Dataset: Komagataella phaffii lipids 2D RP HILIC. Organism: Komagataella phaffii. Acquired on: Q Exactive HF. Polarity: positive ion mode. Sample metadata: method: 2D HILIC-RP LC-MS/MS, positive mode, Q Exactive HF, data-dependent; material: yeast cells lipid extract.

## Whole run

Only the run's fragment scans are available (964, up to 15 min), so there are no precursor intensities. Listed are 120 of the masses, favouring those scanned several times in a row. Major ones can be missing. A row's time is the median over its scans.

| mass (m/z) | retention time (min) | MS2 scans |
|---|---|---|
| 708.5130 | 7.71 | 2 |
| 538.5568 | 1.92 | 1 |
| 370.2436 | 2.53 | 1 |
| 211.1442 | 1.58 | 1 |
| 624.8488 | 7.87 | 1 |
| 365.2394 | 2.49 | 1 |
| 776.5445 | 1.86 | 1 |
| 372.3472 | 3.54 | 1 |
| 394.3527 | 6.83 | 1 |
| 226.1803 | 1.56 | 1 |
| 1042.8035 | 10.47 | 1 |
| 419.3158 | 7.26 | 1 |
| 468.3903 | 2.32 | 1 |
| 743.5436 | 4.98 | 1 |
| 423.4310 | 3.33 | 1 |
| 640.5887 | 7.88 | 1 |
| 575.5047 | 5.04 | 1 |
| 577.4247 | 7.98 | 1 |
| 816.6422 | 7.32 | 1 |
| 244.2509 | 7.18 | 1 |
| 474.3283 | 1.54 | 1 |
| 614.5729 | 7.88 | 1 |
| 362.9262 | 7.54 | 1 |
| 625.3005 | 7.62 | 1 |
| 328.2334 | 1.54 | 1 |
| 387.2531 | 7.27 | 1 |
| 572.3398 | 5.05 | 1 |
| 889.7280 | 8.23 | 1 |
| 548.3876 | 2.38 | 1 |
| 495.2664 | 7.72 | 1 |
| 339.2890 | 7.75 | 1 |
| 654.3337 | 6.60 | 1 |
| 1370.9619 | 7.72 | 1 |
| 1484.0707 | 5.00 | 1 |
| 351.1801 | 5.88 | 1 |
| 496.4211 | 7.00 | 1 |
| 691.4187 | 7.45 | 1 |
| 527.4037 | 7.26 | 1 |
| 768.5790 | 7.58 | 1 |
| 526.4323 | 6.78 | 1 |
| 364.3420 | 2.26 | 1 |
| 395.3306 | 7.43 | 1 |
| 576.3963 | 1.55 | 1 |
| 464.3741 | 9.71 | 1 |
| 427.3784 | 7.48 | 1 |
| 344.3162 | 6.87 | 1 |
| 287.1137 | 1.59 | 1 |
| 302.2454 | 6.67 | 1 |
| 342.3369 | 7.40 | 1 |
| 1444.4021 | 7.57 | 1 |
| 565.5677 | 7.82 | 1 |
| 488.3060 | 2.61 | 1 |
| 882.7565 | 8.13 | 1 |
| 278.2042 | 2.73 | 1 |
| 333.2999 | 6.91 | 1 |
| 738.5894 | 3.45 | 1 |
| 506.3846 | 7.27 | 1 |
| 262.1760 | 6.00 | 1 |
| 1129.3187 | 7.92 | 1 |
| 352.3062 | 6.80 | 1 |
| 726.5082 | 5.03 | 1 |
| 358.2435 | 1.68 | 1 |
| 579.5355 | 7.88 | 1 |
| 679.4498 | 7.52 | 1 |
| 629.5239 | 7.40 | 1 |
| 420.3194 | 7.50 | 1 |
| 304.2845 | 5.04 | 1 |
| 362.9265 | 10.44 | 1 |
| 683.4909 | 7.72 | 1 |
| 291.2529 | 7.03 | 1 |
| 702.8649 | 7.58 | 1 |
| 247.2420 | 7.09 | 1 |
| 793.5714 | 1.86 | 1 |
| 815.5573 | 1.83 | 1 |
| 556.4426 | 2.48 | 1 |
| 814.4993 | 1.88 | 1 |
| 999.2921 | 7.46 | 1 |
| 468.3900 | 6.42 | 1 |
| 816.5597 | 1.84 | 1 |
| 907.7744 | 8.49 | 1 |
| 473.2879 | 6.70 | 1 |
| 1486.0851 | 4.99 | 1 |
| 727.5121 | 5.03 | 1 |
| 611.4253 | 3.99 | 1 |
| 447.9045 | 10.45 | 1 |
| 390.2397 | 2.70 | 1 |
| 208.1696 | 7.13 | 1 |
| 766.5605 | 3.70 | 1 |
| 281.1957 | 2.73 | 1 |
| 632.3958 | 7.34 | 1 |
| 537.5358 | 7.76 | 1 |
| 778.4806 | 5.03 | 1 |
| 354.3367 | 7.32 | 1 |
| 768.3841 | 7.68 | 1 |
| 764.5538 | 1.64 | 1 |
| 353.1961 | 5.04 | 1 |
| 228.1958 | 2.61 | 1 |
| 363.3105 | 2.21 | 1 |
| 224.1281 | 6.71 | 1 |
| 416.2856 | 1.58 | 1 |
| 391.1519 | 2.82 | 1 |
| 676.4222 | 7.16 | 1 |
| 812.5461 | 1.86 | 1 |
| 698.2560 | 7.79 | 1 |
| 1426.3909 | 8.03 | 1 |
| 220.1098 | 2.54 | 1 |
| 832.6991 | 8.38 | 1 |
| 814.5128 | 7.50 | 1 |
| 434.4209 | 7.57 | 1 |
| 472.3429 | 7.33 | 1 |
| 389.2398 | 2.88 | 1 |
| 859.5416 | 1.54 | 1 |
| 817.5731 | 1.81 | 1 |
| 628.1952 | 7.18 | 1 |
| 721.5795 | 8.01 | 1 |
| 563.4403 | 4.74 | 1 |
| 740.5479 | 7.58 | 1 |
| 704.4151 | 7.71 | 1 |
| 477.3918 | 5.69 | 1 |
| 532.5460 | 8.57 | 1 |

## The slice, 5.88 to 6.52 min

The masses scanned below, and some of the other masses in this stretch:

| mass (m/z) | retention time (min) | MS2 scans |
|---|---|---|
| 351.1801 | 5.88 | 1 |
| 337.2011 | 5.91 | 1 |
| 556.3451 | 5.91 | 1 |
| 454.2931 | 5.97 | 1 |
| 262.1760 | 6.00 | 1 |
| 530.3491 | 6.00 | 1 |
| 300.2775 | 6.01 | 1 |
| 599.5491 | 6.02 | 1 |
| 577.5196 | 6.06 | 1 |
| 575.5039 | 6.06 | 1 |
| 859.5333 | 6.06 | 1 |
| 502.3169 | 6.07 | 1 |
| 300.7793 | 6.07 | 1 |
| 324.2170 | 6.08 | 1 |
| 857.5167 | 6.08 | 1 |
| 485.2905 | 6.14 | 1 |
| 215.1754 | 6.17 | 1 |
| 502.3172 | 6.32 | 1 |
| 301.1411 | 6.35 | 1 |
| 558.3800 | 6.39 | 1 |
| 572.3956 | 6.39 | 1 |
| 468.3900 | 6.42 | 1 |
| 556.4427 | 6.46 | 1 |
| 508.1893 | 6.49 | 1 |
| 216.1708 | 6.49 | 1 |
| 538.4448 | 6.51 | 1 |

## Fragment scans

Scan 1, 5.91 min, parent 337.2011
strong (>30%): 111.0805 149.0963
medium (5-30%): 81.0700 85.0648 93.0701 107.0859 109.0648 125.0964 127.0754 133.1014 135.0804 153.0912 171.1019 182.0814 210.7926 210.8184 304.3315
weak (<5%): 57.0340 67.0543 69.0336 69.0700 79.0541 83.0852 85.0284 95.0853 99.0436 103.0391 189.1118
Ion C19H29O5+, likely [M+H]+ of C19H28O5; structure open. Confidence 0.88.
Annotated peaks: m/z 81.0700 C6H9+ | m/z 83.0852 C6H11+ | m/z 85.0284 C4H5O2+ | m/z 85.0648 C5H9O+ | m/z 93.0701 C7H9+ | m/z 107.0859 C8H11+ | m/z 109.0648 C7H9O+ | m/z 111.0805 C7H11O+ | m/z 125.0964 C8H13O+ | m/z 127.0754 C7H11O2+ | m/z 133.1014 C10H13+ | m/z 135.0804 C9H11O+ | m/z 149.0963 C10H13O+ | m/z 153.0912 C9H13O2+ | m/z 171.1019 C9H15O3+ | m/z 189.1118 C9H17O4+

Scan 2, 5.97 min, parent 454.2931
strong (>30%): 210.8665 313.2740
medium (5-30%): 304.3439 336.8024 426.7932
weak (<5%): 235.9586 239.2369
LPE 16:0, C21H44NO7P, [M+H]+; lysophosphatidylethanolamine by its class-specific fragments.
Annotated peaks: m/z 239.2369 C16H31O+ | m/z 313.2740 C19H37O3+

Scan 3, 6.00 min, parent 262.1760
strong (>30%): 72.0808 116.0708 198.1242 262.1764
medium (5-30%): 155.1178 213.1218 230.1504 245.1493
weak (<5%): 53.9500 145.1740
Formula C11H23N3O4 ([M+H]+), rings plus double bonds: 2. No structure assigned.
Annotated peaks: m/z 72.0808 C4H10N+ | m/z 116.0708 C5H10NO2+ | m/z 155.1178 C8H15N2O+ | m/z 198.1242 C9H16N3O2+ | m/z 230.1504 C10H20N3O3+ | m/z 245.1493 C11H21N2O4+ | m/z 262.1764 precursor

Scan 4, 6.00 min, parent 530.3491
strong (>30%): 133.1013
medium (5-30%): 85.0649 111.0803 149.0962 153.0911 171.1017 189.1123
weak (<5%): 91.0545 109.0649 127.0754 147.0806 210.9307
Ion C31H48NO6+, likely [M+NH4]+ of C31H44O6; structure open. Confidence 0.89. Class: Benzene and substituted derivatives.
Annotated peaks: m/z 85.0649 C5H9O+ | m/z 111.0803 C7H11O+ | m/z 133.1013 C10H13+ | m/z 149.0962 C10H13O+ | m/z 153.0911 C9H13O2+ | m/z 171.1017 C9H15O3+ | m/z 189.1123 C9H17O4+

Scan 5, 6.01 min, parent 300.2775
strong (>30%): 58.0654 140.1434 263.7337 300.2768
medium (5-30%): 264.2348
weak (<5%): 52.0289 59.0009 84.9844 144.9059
Fragments with one fitting formula: 58.0654 C3H8N+.

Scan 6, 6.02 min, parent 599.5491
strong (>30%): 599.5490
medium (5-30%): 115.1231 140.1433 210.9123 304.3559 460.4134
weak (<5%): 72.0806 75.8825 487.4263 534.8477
Fragments with one fitting formula: 140.1433 C9H18N+, 115.1231 C6H15N2+, 72.0806 C4H10N+.

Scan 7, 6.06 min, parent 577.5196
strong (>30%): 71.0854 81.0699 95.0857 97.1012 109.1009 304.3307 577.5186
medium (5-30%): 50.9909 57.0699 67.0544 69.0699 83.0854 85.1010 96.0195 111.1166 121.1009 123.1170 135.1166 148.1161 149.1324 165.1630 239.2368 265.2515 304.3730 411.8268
Ion formula C37H69O4+; adduct and structure open. Confidence 1.00. Class: Glycerolipids.
Annotated peaks: m/z 57.0699 C4H9+ | m/z 67.0544 C5H7+ | m/z 69.0699 C5H9+ | m/z 71.0854 C5H11+ | m/z 81.0699 C6H9+ | m/z 83.0854 C6H11+ | m/z 85.1010 C6H13+ | m/z 95.0857 C7H11+ | m/z 97.1012 C7H13+ | m/z 109.1009 C8H13+ | m/z 111.1166 C8H15+ | m/z 121.1009 C9H13+ | m/z 123.1170 C9H15+ | m/z 135.1166 C10H15+ | m/z 149.1324 C11H17+ | m/z 165.1630 C12H21+ | m/z 239.2368 C16H31O+ | m/z 265.2515 C18H33O+ | m/z 577.5186 precursor

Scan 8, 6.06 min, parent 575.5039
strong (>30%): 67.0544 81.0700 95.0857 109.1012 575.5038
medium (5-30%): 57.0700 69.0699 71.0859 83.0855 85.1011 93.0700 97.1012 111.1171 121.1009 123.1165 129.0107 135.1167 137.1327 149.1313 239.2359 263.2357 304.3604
Ion formula C37H67O4+; adduct and structure open. Confidence 1.00. Class: Glycerolipids.
Annotated peaks: m/z 57.0700 C4H9+ | m/z 67.0544 C5H7+ | m/z 69.0699 C5H9+ | m/z 71.0859 C5H11+ | m/z 81.0700 C6H9+ | m/z 83.0855 C6H11+ | m/z 85.1011 C6H13+ | m/z 93.0700 C7H9+ | m/z 95.0857 C7H11+ | m/z 97.1012 C7H13+ | m/z 109.1012 C8H13+ | m/z 111.1171 C8H15+ | m/z 121.1009 C9H13+ | m/z 123.1165 C9H15+ | m/z 135.1167 C10H15+ | m/z 137.1327 C10H17+ | m/z 239.2359 C16H31O+ | m/z 575.5038 precursor

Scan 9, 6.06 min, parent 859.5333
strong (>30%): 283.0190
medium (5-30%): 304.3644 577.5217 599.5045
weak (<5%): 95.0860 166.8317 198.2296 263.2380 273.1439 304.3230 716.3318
Ion C43H81NaO13P+, likely [M+Na]+ of C43H81O13P; structure open. Confidence 0.93.
Annotated peaks: m/z 283.0190 C6H13NaO9P+ | m/z 577.5217 C37H69O4+

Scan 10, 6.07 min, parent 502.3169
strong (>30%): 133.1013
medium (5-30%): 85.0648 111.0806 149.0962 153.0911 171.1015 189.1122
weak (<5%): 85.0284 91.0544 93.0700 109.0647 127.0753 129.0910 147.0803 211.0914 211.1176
Level 3: C29H40O6 | [M+NH4]+ | c1cc(CCC)ccc1C1OC(CCC)C2OC(c3ccc(CCC)cc3)OC(C(O)CO)C2O1 or isomer. Compound class: Benzenoids / Benzene and substituted derivatives.
Annotated peaks: m/z 85.0648 C5H9O+ | m/z 91.0544 C7H7+ | m/z 109.0647 C7H9O+ | m/z 133.1013 C10H13+ | m/z 147.0803 C10H11O+ | m/z 149.0962 C10H13O+ | m/z 153.0911 C9H13O2+ | m/z 171.1015 C9H15O3+ | m/z 189.1122 C9H17O4+

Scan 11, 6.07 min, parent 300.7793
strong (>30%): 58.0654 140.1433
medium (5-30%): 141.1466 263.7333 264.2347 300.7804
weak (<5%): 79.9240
Fragments with one fitting formula: 58.0654 C3H8N+.

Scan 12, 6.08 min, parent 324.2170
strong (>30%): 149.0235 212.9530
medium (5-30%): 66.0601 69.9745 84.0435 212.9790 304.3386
Best ion formula, uncertain: C18H30NO4+. Confidence 0.83. Class: Benzene and substituted derivatives.
Annotated peaks: m/z 84.0435 C4H6NO+ | m/z 149.0235 C8H5O3+

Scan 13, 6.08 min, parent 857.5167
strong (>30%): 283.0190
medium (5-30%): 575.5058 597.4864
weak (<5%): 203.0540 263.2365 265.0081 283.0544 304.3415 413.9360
Ion C43H79NaO13P+, likely [M+Na]+ of C43H79O13P; structure open. Confidence 0.96.
Annotated peaks: m/z 283.0190 C6H13NaO9P+ | m/z 575.5058 C37H67O4+

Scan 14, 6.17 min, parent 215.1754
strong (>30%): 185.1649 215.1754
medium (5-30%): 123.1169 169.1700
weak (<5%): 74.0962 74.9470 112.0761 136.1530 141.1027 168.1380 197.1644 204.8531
Ion C11H23N2O2+, likely [M+H]+ of C11H22N2O2; structure open. Confidence 0.88.
Possible structures for C11H22N2O2 [M+H]+ (probability): CC1(C)CC(NC=O)CC(C)(C)N1CO (in silico) (0.14) | N-(1-methoxy-2,2,6,6-tetramethylpiperidin-4-yl)formamide, CON1C(C)(C)CC(NC=O)CC1(C)C (0.03) | none of these (0.83)
Annotated peaks: m/z 74.0962 C4H12N+ | m/z 112.0761 C6H10NO+ | m/z 123.1169 C9H15+ | m/z 168.1380 C10H18NO+ | m/z 169.1700 C10H21N2+ | m/z 185.1649 C10H21N2O+ | m/z 215.1754 precursor

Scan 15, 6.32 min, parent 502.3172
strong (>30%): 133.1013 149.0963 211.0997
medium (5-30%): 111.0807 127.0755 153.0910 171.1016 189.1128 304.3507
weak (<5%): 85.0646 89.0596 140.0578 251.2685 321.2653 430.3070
Ion formula C29H44NO6+; adduct and structure open. Confidence 0.97.
Annotated peaks: m/z 85.0646 C5H9O+ | m/z 111.0807 C7H11O+ | m/z 127.0755 C7H11O2+ | m/z 133.1013 C10H13+ | m/z 149.0963 C10H13O+ | m/z 153.0910 C9H13O2+ | m/z 171.1016 C9H15O3+ | m/z 189.1128 C9H17O4+ | m/z 211.0997 C14H13NO+•

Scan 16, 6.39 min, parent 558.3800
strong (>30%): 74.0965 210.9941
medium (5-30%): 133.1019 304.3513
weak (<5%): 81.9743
Best ion formula, uncertain: C33H52NO6+. Confidence 0.54.
Annotated peaks: m/z 74.0965 C4H12N+ | m/z 133.1019 C10H13+

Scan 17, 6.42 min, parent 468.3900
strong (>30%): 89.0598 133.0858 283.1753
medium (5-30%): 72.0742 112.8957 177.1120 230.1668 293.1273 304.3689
Ion C24H54NO7+, likely [M+NH4]+ of C24H50O7; structure open. Confidence 0.88.
Possible structures for C24H50O7 [M+NH4]+ (probability): Hexaethylene glycol monododecyl ether, CCCCCCCCCCCCOCCOCCOCCOCCOCCOCCO (0.15) | CCCCCCCCCCC(C)OCCOCCOCCOCCOCCOCCO (in silico) (0.05) | CCCCCCCC(CCCC)OCCOCCOCCOCCOCCOCCO (0.04) | none of these (0.76)
Annotated peaks: m/z 283.1753 C12H27O7+

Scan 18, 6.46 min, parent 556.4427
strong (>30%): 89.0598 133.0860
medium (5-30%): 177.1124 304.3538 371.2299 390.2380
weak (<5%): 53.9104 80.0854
[M+NH4]+ of C28H58O9; probably Octaethylene glycol monododecyl ether, CCCCCCCCCCCCOCCOCCOCCOCCOCCOCCOCCOCCO or a near isomer. Confidence 0.74.
Annotated peaks: m/z 89.0598 C4H9O2+ | m/z 133.0860 C6H13O3+ | m/z 177.1124 C8H17O4+ | m/z 371.2299 C16H35O9+

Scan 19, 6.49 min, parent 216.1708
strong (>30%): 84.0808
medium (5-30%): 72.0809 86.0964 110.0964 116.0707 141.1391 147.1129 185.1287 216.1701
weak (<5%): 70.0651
Ion C10H22N3O2+, likely [M+H]+ of C10H21N3O2; structure open. Confidence 0.86.
Annotated peaks: m/z 70.0651 C4H8N+ | m/z 72.0809 C4H10N+ | m/z 84.0808 C5H10N+ | m/z 86.0964 C5H12N+ | m/z 110.0964 C7H12N+ | m/z 116.0707 C5H10NO2+ | m/z 141.1391 C8H17N2+ | m/z 147.1129 C6H15N2O2+ | m/z 185.1287 C9H17N2O2+ | m/z 216.1701 precursor

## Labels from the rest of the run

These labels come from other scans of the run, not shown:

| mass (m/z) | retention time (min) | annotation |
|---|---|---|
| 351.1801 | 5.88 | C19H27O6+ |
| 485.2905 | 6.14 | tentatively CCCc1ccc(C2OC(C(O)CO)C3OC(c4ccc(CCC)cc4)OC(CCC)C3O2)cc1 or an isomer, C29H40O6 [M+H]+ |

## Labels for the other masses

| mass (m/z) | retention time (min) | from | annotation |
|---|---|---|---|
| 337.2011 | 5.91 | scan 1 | probably C19H28O5 [M+H]+ |
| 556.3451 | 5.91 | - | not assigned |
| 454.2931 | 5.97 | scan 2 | LPE 16:0, C21H44NO7P [M+H]+ |
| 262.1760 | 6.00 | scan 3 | probably C11H23N3O4 [M+H]+ |
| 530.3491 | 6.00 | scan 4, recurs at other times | probably C31H44O6 [M+NH4]+ (perhaps background, or a peak's tail) |
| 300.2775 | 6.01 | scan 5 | not assigned |
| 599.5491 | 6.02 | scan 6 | not assigned |
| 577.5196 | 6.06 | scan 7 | C37H69O4+ |
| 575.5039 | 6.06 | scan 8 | C37H67O4+ |
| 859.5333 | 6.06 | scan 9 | probably C43H81O13P [M+Na]+ |
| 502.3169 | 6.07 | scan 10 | tentatively CCCc1ccc(C2OC(C(O)CO)C3OC(c4ccc(CCC)cc4)OC(CCC)C3O2)cc1 or an isomer, C29H40O6 [M+NH4]+ |
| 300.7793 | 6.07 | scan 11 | not assigned |
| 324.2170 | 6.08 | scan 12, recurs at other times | tentatively C18H30NO4+ (perhaps background, or a peak's tail) |
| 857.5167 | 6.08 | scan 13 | probably C43H79O13P [M+Na]+ |
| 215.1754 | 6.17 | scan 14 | probably C11H22N2O2 [M+H]+ |
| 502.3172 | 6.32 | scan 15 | C29H44NO6+ |
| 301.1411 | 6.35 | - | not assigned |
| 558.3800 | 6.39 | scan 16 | tentatively C33H52NO6+ |
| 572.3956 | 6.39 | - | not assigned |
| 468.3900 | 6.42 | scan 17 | probably C24H50O7 [M+NH4]+ |
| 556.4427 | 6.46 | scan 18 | likely Octaethylene glycol monododecyl ether or an isomer, C28H58O9 [M+NH4]+, usually a lab contaminant |
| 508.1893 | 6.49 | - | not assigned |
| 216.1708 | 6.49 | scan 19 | probably C10H21N3O2 [M+H]+ |
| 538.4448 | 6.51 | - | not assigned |